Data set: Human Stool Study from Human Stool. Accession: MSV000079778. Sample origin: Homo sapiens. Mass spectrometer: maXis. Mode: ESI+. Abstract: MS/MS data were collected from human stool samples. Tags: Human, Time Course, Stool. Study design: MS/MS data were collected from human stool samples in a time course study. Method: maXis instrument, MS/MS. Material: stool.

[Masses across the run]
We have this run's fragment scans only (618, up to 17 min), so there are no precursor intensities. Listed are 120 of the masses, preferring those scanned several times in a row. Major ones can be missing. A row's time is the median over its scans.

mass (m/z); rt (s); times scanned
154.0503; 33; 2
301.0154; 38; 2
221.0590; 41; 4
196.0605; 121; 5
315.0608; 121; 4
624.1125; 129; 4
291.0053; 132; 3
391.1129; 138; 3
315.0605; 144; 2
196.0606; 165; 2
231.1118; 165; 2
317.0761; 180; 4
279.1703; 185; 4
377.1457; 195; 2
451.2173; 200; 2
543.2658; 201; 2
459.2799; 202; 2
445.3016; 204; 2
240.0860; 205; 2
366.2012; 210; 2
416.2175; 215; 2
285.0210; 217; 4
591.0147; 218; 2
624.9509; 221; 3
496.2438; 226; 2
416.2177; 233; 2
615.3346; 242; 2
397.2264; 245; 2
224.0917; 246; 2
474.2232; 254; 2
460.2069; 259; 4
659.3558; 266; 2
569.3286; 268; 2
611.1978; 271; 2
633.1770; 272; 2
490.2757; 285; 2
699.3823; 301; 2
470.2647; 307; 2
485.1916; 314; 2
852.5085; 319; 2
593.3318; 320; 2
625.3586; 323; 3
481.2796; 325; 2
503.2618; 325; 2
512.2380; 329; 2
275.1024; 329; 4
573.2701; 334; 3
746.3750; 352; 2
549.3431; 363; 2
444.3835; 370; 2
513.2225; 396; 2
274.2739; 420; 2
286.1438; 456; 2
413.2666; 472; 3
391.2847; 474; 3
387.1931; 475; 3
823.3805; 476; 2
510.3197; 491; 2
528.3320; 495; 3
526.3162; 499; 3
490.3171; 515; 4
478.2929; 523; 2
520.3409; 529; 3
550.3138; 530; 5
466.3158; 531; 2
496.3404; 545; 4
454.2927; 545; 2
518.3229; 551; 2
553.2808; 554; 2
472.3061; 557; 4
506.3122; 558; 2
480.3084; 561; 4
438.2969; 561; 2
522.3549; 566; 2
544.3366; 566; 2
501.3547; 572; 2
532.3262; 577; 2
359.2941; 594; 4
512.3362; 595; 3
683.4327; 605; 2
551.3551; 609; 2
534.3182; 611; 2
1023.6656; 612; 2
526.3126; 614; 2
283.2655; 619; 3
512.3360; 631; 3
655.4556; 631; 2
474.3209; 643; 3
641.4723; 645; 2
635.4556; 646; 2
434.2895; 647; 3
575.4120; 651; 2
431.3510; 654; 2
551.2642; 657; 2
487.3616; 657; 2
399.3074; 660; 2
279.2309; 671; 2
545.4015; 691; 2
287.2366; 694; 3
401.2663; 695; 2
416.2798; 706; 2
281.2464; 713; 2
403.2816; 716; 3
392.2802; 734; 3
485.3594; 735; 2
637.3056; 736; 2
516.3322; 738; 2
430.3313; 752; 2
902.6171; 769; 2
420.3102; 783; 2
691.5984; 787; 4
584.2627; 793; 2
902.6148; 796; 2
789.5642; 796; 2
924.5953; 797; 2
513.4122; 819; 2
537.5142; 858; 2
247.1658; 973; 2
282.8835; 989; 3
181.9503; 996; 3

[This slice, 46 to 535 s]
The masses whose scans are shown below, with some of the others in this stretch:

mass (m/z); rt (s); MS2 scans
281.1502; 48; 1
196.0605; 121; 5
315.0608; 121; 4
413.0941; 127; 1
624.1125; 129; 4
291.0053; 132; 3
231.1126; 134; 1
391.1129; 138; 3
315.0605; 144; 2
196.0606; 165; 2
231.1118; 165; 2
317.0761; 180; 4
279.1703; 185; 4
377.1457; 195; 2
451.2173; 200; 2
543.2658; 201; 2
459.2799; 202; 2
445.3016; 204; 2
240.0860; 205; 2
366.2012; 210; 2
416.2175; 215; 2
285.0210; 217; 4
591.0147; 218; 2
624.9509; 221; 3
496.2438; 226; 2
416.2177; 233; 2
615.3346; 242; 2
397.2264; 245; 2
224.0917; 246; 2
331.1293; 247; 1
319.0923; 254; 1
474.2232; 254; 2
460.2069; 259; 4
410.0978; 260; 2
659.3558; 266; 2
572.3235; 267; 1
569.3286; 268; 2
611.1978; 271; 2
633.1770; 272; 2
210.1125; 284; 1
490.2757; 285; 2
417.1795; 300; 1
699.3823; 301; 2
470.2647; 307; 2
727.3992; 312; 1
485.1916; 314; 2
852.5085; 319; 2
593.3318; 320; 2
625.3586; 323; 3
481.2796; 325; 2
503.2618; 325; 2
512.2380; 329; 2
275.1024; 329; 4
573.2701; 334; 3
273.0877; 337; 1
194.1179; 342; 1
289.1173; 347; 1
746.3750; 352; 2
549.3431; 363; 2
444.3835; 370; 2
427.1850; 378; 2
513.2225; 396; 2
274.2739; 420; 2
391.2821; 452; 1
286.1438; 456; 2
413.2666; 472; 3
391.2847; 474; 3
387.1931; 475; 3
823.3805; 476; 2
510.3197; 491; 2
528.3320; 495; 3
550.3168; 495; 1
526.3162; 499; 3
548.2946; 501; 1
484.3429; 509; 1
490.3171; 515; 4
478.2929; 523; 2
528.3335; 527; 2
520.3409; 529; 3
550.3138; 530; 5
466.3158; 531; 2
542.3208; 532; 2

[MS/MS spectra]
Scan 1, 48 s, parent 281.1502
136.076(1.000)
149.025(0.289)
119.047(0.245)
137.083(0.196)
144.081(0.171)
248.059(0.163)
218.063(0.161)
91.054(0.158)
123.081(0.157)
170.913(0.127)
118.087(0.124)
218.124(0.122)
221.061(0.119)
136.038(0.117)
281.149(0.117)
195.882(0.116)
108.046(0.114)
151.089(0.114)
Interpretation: Likely formula C14H20N2O4 ([M+H]+, ion C14H21N2O4+). This scan alone may not settle the call. (p = 0.85).
Peaks:
  m/z 91.054 C7H7+
  m/z 108.046 C6H6NO+
  m/z 118.087 C5H12NO2+
  m/z 119.047 C3H7N2O3+
  m/z 123.081 C8H11O+
  m/z 136.076 C8H10NO+
  m/z 137.083 C5H13O4+
  m/z 144.081 C10H10N+
  m/z 149.025 C8H5O3+
  m/z 151.089 C8H11N2O+
  m/z 281.149 C14H21N2O4+ precursor

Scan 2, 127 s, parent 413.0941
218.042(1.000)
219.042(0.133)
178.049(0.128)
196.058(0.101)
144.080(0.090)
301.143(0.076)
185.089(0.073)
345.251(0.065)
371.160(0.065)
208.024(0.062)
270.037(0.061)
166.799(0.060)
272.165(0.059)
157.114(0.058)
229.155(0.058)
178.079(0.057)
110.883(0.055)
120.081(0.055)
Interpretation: [2M+Na]+ of C9H9NO4, probably N-Acetyl Mesalazine, CC(=O)Nc1ccc(O)c(C(=O)O)c1. (p = 0.80). Class: Benzene and substituted derivatives. Another ion of the same compound would help confirm this.
Peaks:
  m/z 196.058 C7H11NNaO4+
  m/z 218.042 C9H9NNaO4+
  m/z 270.037 C12H9NNaO5+

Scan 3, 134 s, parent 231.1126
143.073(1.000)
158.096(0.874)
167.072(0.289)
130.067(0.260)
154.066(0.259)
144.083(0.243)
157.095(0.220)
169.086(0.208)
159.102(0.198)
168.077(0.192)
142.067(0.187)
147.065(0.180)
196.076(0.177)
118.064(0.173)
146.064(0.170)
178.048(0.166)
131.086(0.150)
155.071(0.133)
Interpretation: The ion is C13H15N2O2+. (p = 0.99).
Chance of each structure for C13H14N2O2 [M+H]+:
  Tetrahydroharman-3-carboxylic acid, CC1NC(C(=O)O)Cc2c1[nH]c1ccccc21 (0.34)
  other (0.66)
Peaks:
  m/z 130.067 C9H8N+
  m/z 131.086 C10H11+
  m/z 142.067 C10H8N+
  m/z 144.083 C10H10N+
  m/z 154.066 C11H8N+
  m/z 158.096 C11H12N+
  m/z 196.076 C13H10NO+

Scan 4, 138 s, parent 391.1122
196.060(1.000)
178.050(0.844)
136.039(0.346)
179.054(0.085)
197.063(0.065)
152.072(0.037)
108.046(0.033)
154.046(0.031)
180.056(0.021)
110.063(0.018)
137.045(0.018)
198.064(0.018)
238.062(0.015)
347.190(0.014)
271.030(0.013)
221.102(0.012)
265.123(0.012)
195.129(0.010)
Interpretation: The ion is C18H19N2O8+. (p = 1.00). Class: Benzene and substituted derivatives.
Peaks:
  m/z 136.039 C7H6NO2+
  m/z 178.050 C9H8NO3+
  m/z 196.060 C9H10NO4+

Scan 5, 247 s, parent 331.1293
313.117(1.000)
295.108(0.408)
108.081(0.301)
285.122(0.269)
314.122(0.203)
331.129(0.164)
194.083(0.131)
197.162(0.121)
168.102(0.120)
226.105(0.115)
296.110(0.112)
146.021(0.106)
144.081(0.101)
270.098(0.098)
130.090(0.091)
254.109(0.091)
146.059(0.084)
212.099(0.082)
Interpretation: Likely formula C17H18N2O5 ([M+H]+, ion C17H19N2O5+). This scan alone may not settle the call. (p = 0.84).
Peaks:
  m/z 108.081 C7H10N+
  m/z 144.081 C10H10N+
  m/z 146.059 C9H8NO+
  m/z 168.102 C9H14NO2+
  m/z 194.083 C10H12NO3+
  m/z 285.122 C16H17N2O3+
  m/z 295.108 C17H15N2O3+
  m/z 313.117 C17H17N2O4+
  m/z 331.129 C17H19N2O5+ precursor

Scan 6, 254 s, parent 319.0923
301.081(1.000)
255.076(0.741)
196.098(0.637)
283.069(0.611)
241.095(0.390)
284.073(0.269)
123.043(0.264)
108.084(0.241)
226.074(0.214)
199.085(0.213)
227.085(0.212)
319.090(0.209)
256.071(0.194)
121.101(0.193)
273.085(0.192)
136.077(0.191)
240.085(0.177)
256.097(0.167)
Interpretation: Best ion formula, uncertain: C15H15N2O6+. This scan alone may not settle the call. (p = 0.67).
Peaks:
  m/z 123.043 C7H7O2+
  m/z 136.077 C8H10NO+
  m/z 227.085 C13H11N2O2+
  m/z 255.076 C14H11N2O3+
  m/z 273.085 C14H13N2O4+
  m/z 301.081 C15H13N2O5+

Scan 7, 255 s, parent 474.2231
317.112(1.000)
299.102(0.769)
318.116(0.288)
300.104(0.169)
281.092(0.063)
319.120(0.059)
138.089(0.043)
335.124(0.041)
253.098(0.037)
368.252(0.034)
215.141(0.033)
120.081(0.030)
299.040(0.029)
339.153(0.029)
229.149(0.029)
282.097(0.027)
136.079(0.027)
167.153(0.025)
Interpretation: The ion is C24H32N3O7+. (p = 0.96).
Peaks:
  m/z 138.089 C3H12N3O3+
  m/z 281.092 C16H13N2O3+
  m/z 299.102 C16H15N2O4+
  m/z 317.112 C16H17N2O5+
  m/z 335.124 C16H19N2O6+

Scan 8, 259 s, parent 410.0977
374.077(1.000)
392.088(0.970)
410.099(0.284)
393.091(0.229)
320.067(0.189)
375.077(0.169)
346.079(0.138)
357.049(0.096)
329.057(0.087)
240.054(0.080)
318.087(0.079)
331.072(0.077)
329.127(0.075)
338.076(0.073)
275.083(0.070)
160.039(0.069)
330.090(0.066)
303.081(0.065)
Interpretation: Likely formula C20H15N3O7 ([M+H]+, ion C20H16N3O7+). (p = 0.92).
Peaks:
  m/z 160.039 C9H6NO2+
  m/z 275.083 C17H11N2O2+
  m/z 303.081 C18H11N2O3+
  m/z 318.087 C18H12N3O3+
  m/z 320.067 C17H10N3O4+
  m/z 330.090 C19H12N3O3+
  m/z 331.072 C19H11N2O4+
  m/z 338.076 C17H12N3O5+
  m/z 374.077 C20H12N3O5+
  m/z 392.088 C20H14N3O6+
  m/z 410.099 C20H16N3O7+ precursor

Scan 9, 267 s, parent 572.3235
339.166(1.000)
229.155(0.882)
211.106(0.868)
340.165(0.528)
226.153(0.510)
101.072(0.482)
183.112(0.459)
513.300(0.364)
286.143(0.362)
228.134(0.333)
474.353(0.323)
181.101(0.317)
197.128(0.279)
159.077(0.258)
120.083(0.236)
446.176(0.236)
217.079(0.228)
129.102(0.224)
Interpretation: Neutral losses: H3PO4 to 474.353. Small ions: 101.072 C4H9N2O+. No confident formula. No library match.

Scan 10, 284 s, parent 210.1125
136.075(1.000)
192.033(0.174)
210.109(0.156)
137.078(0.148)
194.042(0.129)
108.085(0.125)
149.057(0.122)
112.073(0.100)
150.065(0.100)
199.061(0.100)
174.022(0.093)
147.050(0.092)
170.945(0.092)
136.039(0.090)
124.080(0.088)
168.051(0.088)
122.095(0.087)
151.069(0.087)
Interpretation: The ion is C11H16NO3+. (p = 0.96).
Chance of each structure for C11H15NO3 [M+H]+:
  p-Lactophenetide, CCOc1ccc(NC(=O)C(C)O)cc1 (0.25)
  other (0.75)
Peaks:
  m/z 122.095 C8H12N+
  m/z 136.039 C7H6NO2+
  m/z 136.075 C8H10NO+

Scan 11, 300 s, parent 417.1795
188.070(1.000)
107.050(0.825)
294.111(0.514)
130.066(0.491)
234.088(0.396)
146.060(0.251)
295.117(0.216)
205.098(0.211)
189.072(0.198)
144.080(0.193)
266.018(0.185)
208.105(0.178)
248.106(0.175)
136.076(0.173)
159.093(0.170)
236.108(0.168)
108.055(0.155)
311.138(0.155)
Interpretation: Likely formula C25H24N2O4 ([M+H]+, ion C25H25N2O4+). (p = 0.92).
Peaks:
  m/z 107.050 C7H7O+
  m/z 130.066 C9H8N+
  m/z 136.076 C8H10NO+
  m/z 144.080 C10H10N+
  m/z 146.060 C9H8NO+
  m/z 159.093 C10H11N2+
  m/z 188.070 C11H10NO2+
  m/z 205.098 C11H13N2O2+
  m/z 236.108 C16H14NO+
  m/z 294.111 C18H16NO3+
  m/z 311.138 C18H19N2O3+

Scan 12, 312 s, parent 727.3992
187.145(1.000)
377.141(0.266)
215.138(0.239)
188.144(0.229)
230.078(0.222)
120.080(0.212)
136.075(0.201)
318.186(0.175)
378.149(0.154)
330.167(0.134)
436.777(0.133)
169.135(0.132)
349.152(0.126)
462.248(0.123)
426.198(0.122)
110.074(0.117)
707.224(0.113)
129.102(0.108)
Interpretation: No confident formula. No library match.

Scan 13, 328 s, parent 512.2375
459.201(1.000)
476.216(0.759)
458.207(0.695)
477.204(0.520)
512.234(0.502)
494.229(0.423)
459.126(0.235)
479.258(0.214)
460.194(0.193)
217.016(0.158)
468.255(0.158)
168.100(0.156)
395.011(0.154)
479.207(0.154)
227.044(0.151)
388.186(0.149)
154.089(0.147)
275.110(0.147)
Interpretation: Neutral losses: H2O to 494.229, H2O + NH3 to 477.204, 2 H2O to 476.216, 3 H2O to 458.207. Ranked ion formulas (unconfirmed): C27H34N3O7+ 0.25. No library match.

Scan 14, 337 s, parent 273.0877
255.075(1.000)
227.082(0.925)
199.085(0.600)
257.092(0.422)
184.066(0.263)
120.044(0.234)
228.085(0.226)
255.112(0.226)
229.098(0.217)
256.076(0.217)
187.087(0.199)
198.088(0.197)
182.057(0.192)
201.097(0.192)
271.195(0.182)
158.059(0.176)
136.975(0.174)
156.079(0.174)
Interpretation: Best ion formula, uncertain: C14H13N2O4+.

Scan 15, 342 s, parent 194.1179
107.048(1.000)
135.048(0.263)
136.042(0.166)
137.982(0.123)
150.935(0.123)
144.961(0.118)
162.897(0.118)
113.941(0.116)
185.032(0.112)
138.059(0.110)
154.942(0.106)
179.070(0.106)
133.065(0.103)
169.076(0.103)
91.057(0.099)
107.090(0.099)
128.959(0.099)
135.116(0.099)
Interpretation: Best ion formula, uncertain: C11H16NO2+. Much of the strong signal is not assigned to this ion.

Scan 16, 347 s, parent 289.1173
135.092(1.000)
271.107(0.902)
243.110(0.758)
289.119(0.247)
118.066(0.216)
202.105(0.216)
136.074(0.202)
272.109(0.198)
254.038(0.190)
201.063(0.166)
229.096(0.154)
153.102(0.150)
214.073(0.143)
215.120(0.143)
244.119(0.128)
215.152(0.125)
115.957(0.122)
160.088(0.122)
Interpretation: Best ion formula, uncertain: C15H17N2O4+. (p = 0.66).
Chance of each structure for C15H16N2O4 [M+H]+:
  Apaziquone, Cn1c(C=CCO)c(CO)c2c1C(=O)C=C(N1CC1)C2=O (0.46)
  other (0.54)
Peaks:
  m/z 118.066 C8H8N+
  m/z 135.092 C8H11N2+
  m/z 153.102 C8H13N2O+
  m/z 215.120 C13H15N2O+
  m/z 229.096 C13H13N2O2+
  m/z 271.107 C15H15N2O3+
  m/z 289.119 C15H17N2O4+ precursor

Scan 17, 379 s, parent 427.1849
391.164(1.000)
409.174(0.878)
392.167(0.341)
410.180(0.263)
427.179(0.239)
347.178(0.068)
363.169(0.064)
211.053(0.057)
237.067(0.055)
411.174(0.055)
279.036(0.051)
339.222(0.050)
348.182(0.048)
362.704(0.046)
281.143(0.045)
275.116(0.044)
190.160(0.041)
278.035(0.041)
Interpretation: Likely formula C23H26N2O6 ([M+H]+, ion C23H27N2O6+). (p = 0.90).
Peaks:
  m/z 190.160 C13H20N+
  m/z 237.067 C14H9N2O2+
  m/z 347.178 C22H23N2O2+
  m/z 391.164 C23H23N2O4+
  m/z 409.174 C23H25N2O5+

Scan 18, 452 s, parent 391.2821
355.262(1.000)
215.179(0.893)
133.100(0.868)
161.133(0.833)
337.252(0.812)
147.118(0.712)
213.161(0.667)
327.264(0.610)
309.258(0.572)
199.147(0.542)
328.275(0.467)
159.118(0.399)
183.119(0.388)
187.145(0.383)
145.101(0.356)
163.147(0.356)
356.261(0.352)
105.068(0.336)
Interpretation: The ion is C24H39O4+. (p = 1.00). Class: Steroids and steroid derivatives.
Chance of each structure for C24H38O4 [M+H]+:
  12-Ketolithocholic acid, CC(CCC(=O)O)C1CCC2C3CCC4CC(O)CCC4(C)C3CC(=O)C12C (0.20)
  CC(CC(O)C(=O)O)C1CCC2C3CCC4CCCCC4(C)C3CC(=O)C12C (0.03)
  other (0.77)
Peaks:
  m/z 133.100 C10H13+
  m/z 145.101 C11H13+
  m/z 147.118 C11H15+
  m/z 159.118 C12H15+
  m/z 161.133 C12H17+
  m/z 183.119 C14H15+
  m/z 199.147 C15H19+
  m/z 215.179 C16H23+
  m/z 309.258 C23H33+
  m/z 337.252 C24H33O+
  m/z 355.262 C24H35O2+

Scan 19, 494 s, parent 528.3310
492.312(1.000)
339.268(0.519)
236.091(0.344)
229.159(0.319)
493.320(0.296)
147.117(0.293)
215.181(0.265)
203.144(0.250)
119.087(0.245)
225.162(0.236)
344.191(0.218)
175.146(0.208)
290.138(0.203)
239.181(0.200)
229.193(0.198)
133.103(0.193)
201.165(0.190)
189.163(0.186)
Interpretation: Likely formula C31H45NO6 ([M+H]+, ion C31H46NO6+). (p = 0.95). Class: Steroids and steroid derivatives.
Chance of each structure for C31H45NO6 [M+H]+:
  CC(CCC(=O)Nc1ccc(O)c(C(=O)O)c1)C1CCC2C3CCC4CC(O)CCC4(C)C3CC(O)C12C (in silico) (0.18)
  CC(CCC(=O)Nc1ccc(O)c(C(=O)O)c1)C1CCC2C3C(O)CC4CC(O)CCC4(C)C3CCC12C (0.06)
  other (0.76)
Peaks:
  m/z 119.087 C9H11+
  m/z 133.103 C10H13+
  m/z 147.117 C11H15+
  m/z 189.163 C14H21+
  m/z 201.165 C15H21+
  m/z 203.144 C14H19O+
  m/z 215.181 C16H23+
  m/z 229.159 C16H21O+
  m/z 236.091 C12H14NO4+
  m/z 239.181 C18H23+
  m/z 290.138 C16H20NO4+
  m/z 339.268 C24H35O+
  m/z 344.191 C20H26NO4+
  m/z 492.312 C31H42NO4+

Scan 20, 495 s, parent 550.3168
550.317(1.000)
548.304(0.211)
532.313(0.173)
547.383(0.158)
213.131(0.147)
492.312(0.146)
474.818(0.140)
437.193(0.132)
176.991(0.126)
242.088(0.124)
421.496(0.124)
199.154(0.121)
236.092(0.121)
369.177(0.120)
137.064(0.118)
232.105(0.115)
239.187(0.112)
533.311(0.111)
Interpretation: Elutes with scan 19, and together they fit one molecule, C31H45NO6, as [M+H]+ there and [M+Na]+ here. That would make the ion C31H45NNaO6+.

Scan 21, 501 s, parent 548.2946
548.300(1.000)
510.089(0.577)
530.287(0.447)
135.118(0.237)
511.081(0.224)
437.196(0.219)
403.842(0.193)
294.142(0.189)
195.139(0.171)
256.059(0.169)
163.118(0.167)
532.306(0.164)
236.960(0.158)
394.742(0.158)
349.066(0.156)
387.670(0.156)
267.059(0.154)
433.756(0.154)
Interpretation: Neutral losses: H2O to 530.287. Small ions: 135.118 C10H15+. No confident formula. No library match.

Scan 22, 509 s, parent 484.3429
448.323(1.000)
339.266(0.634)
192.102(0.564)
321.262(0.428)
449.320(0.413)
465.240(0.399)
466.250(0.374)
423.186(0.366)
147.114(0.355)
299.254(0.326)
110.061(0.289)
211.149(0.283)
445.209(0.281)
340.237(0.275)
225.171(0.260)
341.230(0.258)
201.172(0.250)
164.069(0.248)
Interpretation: Best ion formula, uncertain: C30H46NO4+. Much of the strong signal is not assigned to this ion.

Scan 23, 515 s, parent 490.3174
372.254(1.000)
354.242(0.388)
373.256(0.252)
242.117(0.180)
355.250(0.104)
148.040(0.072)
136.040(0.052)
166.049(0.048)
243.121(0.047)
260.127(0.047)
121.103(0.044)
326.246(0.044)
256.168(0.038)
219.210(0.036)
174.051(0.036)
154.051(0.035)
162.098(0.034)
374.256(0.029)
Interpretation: Likely formula C28H43NO6 ([M+H]+, ion C28H44NO6+). (p = 0.81).
Peaks:
  m/z 121.103 C9H13+
  m/z 136.040 C7H6NO2+
  m/z 148.040 C8H6NO2+
  m/z 166.049 C8H8NO3+
  m/z 242.117 C15H16NO2+
  m/z 260.127 C15H18NO3+
  m/z 354.242 C23H32NO2+
  m/z 355.250 C20H35O5+
  m/z 372.254 C23H34NO3+

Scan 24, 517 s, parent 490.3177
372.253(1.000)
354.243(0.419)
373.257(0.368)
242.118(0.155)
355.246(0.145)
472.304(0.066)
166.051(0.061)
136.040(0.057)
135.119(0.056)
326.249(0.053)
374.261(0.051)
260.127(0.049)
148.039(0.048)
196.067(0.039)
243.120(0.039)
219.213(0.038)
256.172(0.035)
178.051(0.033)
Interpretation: Likely formula C28H43NO6 ([M+H]+, ion C28H44NO6+). (p = 0.81).
Peaks:
  m/z 135.119 C10H15+
  m/z 136.040 C7H6NO2+
  m/z 148.039 C8H6NO2+
  m/z 166.051 C8H8NO3+
  m/z 242.118 C15H16NO2+
  m/z 260.127 C15H18NO3+
  m/z 326.249 C22H32NO+
  m/z 354.243 C23H32NO2+
  m/z 372.253 C23H34NO3+
  m/z 472.304 C28H42NO5+

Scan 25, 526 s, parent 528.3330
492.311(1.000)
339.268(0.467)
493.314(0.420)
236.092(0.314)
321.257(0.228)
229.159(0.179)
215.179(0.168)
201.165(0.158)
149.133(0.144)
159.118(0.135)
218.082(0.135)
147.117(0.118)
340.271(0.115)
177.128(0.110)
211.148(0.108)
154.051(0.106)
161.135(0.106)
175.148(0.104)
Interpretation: Likely formula C31H45NO6 ([M+H]+, ion C31H46NO6+). (p = 0.97). Class: Steroids and steroid derivatives.
Chance of each structure for C31H45NO6 [M+H]+:
  CC(CCC(=O)Nc1ccc(O)c(C(=O)O)c1)C1CCC2C3CCC4CC(O)CCC4(C)C3CC(O)C12C (in silico) (0.18)
  CC(CCC(=O)Nc1ccc(O)c(C(=O)O)c1)C1CCC2C3C(O)CC4CC(O)CCC4(C)C3CCC12C (0.06)
  other (0.76)
Peaks:
  m/z 147.117 C11H15+
  m/z 149.133 C11H17+
  m/z 154.051 C7H8NO3+
  m/z 159.118 C12H15+
  m/z 161.135 C12H17+
  m/z 175.148 C13H19+
  m/z 177.128 C12H17O+
  m/z 201.165 C15H21+
  m/z 211.148 C16H19+
  m/z 215.179 C16H23+
  m/z 218.082 C12H12NO3+
  m/z 229.159 C16H21O+
  m/z 236.092 C12H14NO4+
  m/z 321.257 C24H33+
  m/z 339.268 C24H35O+
  m/z 492.311 C31H42NO4+

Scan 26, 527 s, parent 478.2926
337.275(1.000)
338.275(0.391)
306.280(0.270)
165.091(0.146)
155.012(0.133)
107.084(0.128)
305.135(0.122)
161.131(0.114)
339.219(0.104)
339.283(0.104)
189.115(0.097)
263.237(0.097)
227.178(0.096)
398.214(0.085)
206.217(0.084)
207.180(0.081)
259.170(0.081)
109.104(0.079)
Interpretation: The ion is C23H45NO7P+. (p = 0.94). Class: Glycerophospholipids.
Peaks:
  m/z 165.091 C10H13O2+
  m/z 259.170 C17H23O2+
  m/z 263.237 C18H31O+
  m/z 306.280 C20H36NO+
  m/z 337.275 C21H37O3+
  m/z 398.214 C20H33NO5P+

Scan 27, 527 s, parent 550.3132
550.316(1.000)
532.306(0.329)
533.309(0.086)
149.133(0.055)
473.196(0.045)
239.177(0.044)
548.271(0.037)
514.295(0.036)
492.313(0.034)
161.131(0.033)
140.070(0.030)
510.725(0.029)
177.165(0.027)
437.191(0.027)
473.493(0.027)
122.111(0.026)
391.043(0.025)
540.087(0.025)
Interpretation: Appears at about the same time as scan 25, and together they fit one molecule, C31H45NO6, as [M+H]+ there and [M+Na]+ here. The ion is then C31H45NNaO6+.
Peaks:
  m/z 149.133 C11H17+
  m/z 177.165 C13H21+
  m/z 437.191 C24H30NaO6+
  m/z 532.306 C31H43NNaO5+
  m/z 550.316 C31H45NNaO6+ precursor

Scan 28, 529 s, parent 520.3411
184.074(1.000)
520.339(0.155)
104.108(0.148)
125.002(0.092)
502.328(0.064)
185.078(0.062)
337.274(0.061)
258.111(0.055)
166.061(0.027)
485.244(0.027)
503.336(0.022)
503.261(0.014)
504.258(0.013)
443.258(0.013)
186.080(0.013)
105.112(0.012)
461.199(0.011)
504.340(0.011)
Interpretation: Level 3: LPC 18:2 | C26H50NO7P | [M+H]+.
Peaks:
  m/z 104.108 C5H14NO+
  m/z 125.002 C2H6O4P+
  m/z 184.074 C5H15NO4P+
  m/z 337.274 C21H37O3+
  m/z 502.328 C26H49NO6P+
  m/z 520.339 C26H51NO7P+ precursor

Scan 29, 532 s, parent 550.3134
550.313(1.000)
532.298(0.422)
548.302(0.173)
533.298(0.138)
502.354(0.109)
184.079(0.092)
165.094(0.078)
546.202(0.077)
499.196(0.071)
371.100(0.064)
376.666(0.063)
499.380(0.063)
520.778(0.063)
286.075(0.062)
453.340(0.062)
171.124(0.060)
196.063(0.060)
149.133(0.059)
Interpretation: Elutes with scan 25, and together they fit one molecule, C31H45NO6, as [M+H]+ there and [M+Na]+ here. That would make the ion C31H45NNaO6+.

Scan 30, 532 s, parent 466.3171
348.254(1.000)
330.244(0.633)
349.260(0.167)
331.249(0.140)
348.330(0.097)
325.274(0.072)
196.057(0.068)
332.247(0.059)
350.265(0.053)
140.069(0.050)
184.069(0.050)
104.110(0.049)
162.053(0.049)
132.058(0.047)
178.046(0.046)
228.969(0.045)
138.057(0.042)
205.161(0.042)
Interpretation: Best ion formula, uncertain: C26H44NO6+. (p = 0.56).
Peaks:
  m/z 138.057 C7H8NO2+
  m/z 205.161 C14H21O+
  m/z 325.274 C20H37O3+
  m/z 330.244 C21H32NO2+
  m/z 348.254 C21H34NO3+
  m/z 348.330 C23H42NO+
  m/z 349.260 C18H37O6+

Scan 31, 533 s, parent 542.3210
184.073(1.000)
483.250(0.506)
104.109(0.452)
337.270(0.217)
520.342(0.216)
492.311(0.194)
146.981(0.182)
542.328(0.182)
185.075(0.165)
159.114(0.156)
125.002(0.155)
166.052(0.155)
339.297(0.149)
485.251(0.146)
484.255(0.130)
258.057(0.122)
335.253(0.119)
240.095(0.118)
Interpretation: Elutes with scan 28, and the two masses fit one molecule, C26H50NO7P, as [M+H]+ there and [M+Na]+ here. The ion is then C26H50NNaO7P+.
Peaks:
  m/z 104.109 C5H14NO+
  m/z 146.981 C2H5NaO4P+
  m/z 166.052 C8H8NO3+
  m/z 483.250 C23H41NaO7P+
  m/z 542.328 C26H50NNaO7P+ precursor

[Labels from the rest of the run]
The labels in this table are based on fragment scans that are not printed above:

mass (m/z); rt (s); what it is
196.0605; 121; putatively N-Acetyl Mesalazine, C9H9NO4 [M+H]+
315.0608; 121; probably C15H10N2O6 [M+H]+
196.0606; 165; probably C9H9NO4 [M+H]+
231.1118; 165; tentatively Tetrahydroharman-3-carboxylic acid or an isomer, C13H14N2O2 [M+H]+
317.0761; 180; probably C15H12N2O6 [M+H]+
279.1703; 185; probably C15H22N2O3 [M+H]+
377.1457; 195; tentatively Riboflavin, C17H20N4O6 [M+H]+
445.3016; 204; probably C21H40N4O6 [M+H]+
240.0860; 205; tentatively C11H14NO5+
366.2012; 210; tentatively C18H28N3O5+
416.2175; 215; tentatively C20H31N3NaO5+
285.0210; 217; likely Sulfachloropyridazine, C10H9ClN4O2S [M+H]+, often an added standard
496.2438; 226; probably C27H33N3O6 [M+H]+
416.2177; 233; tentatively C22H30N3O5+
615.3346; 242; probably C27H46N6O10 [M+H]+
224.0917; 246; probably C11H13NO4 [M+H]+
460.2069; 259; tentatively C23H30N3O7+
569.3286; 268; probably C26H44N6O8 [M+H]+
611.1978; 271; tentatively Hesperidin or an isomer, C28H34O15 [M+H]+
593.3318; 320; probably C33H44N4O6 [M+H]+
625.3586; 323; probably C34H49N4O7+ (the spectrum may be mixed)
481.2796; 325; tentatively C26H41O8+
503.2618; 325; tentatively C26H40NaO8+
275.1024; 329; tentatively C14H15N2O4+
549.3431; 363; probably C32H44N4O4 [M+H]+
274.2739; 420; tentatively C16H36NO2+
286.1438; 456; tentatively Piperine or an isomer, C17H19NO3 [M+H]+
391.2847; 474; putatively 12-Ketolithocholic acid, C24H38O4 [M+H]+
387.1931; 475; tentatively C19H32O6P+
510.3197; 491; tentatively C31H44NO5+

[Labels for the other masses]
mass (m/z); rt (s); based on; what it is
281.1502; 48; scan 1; probably C14H20N2O4 [M+H]+
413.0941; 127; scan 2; likely N-Acetyl Mesalazine, C9H9NO4 [2M+Na]+
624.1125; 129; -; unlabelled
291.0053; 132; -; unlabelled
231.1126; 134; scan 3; C13H15N2O2+
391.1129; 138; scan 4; C18H19N2O8+
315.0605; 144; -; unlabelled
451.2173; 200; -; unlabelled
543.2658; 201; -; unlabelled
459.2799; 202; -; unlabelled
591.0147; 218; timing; probably [2M+Na]+ of the molecule that gives 285.0210 (likely Sulfachloropyridazine), often an added standard
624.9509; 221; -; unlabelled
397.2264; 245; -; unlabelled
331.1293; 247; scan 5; probably C17H18N2O5 [M+H]+
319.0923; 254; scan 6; tentatively C15H15N2O6+
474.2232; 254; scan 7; C24H32N3O7+
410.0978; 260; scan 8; probably C20H15N3O7 [M+H]+
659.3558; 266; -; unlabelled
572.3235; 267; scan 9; unlabelled
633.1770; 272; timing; probably [M+Na]+ of the molecule that gives 611.1978 (tentatively Hesperidin or an isomer)
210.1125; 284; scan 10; C11H16NO3+
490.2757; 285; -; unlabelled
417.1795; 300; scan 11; probably C25H24N2O4 [M+H]+
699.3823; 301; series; likely a PEG-type polymer or detergent, in a series with steps of C2H4O
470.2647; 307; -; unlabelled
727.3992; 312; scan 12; unlabelled
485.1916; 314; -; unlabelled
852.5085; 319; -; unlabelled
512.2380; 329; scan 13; unlabelled
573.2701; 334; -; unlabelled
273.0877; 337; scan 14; tentatively C14H13N2O4+
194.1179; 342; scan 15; tentatively C11H16NO2+ (the spectrum may be mixed)
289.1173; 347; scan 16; tentatively C15H17N2O4+
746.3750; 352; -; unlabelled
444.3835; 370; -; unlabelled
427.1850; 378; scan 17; probably C23H26N2O6 [M+H]+
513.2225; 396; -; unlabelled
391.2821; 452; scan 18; C24H39O4+
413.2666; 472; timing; probably [M+Na]+ of the molecule that gives 391.2847 (putatively 12-Ketolithocholic acid)
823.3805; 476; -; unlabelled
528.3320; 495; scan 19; probably C31H45NO6 [M+H]+
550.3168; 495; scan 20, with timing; probably [M+Na]+ of the molecule that gives 528.3320 (C31H45NO6)
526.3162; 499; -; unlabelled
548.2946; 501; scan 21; unlabelled
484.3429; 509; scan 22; tentatively C30H46NO4+ (the spectrum may be mixed)
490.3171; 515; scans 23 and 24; probably C28H43NO6 [M+H]+
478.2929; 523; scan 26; C23H45NO7P+
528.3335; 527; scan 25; probably C31H45NO6 [M+H]+
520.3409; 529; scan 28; LPC 18:2, C26H50NO7P [M+H]+
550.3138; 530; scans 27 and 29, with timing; probably [M+Na]+ of the molecule that gives 528.3335 (C31H45NO6)
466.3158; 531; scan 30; tentatively C26H44NO6+
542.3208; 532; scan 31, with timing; probably [M+Na]+ of the molecule that gives 520.3409 (LPC 18:2)

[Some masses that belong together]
- At 217 s, 2 masses probably come from one molecule, likely Sulfachloropyridazine (C10H9ClN4O2S), often an added standard: 285.0210 [M+H]+ and 591.0147 [2M+Na]+.
- At 271 s, 2 masses probably come from one molecule, tentatively Hesperidin or an isomer (C28H34O15): 611.1978 [M+H]+ and 633.1770 [M+Na]+.
- At 474 s, 2 masses probably come from one molecule, putatively 12-Ketolithocholic acid (C24H38O4): 391.2847 [M+H]+ and 413.2666 [M+Na]+.
- At 495 s, 2 masses probably come from one molecule, C31H45NO6: 528.3320 [M+H]+ and 550.3168 [M+Na]+.
- At 527 s, 2 masses probably come from one molecule, C31H45NO6: 528.3335 [M+H]+ and 550.3138 [M+Na]+.
- At 529 s, 2 masses probably come from one molecule, LPC 18:2 (C26H50NO7P): 520.3409 [M+H]+ and 542.3208 [M+Na]+.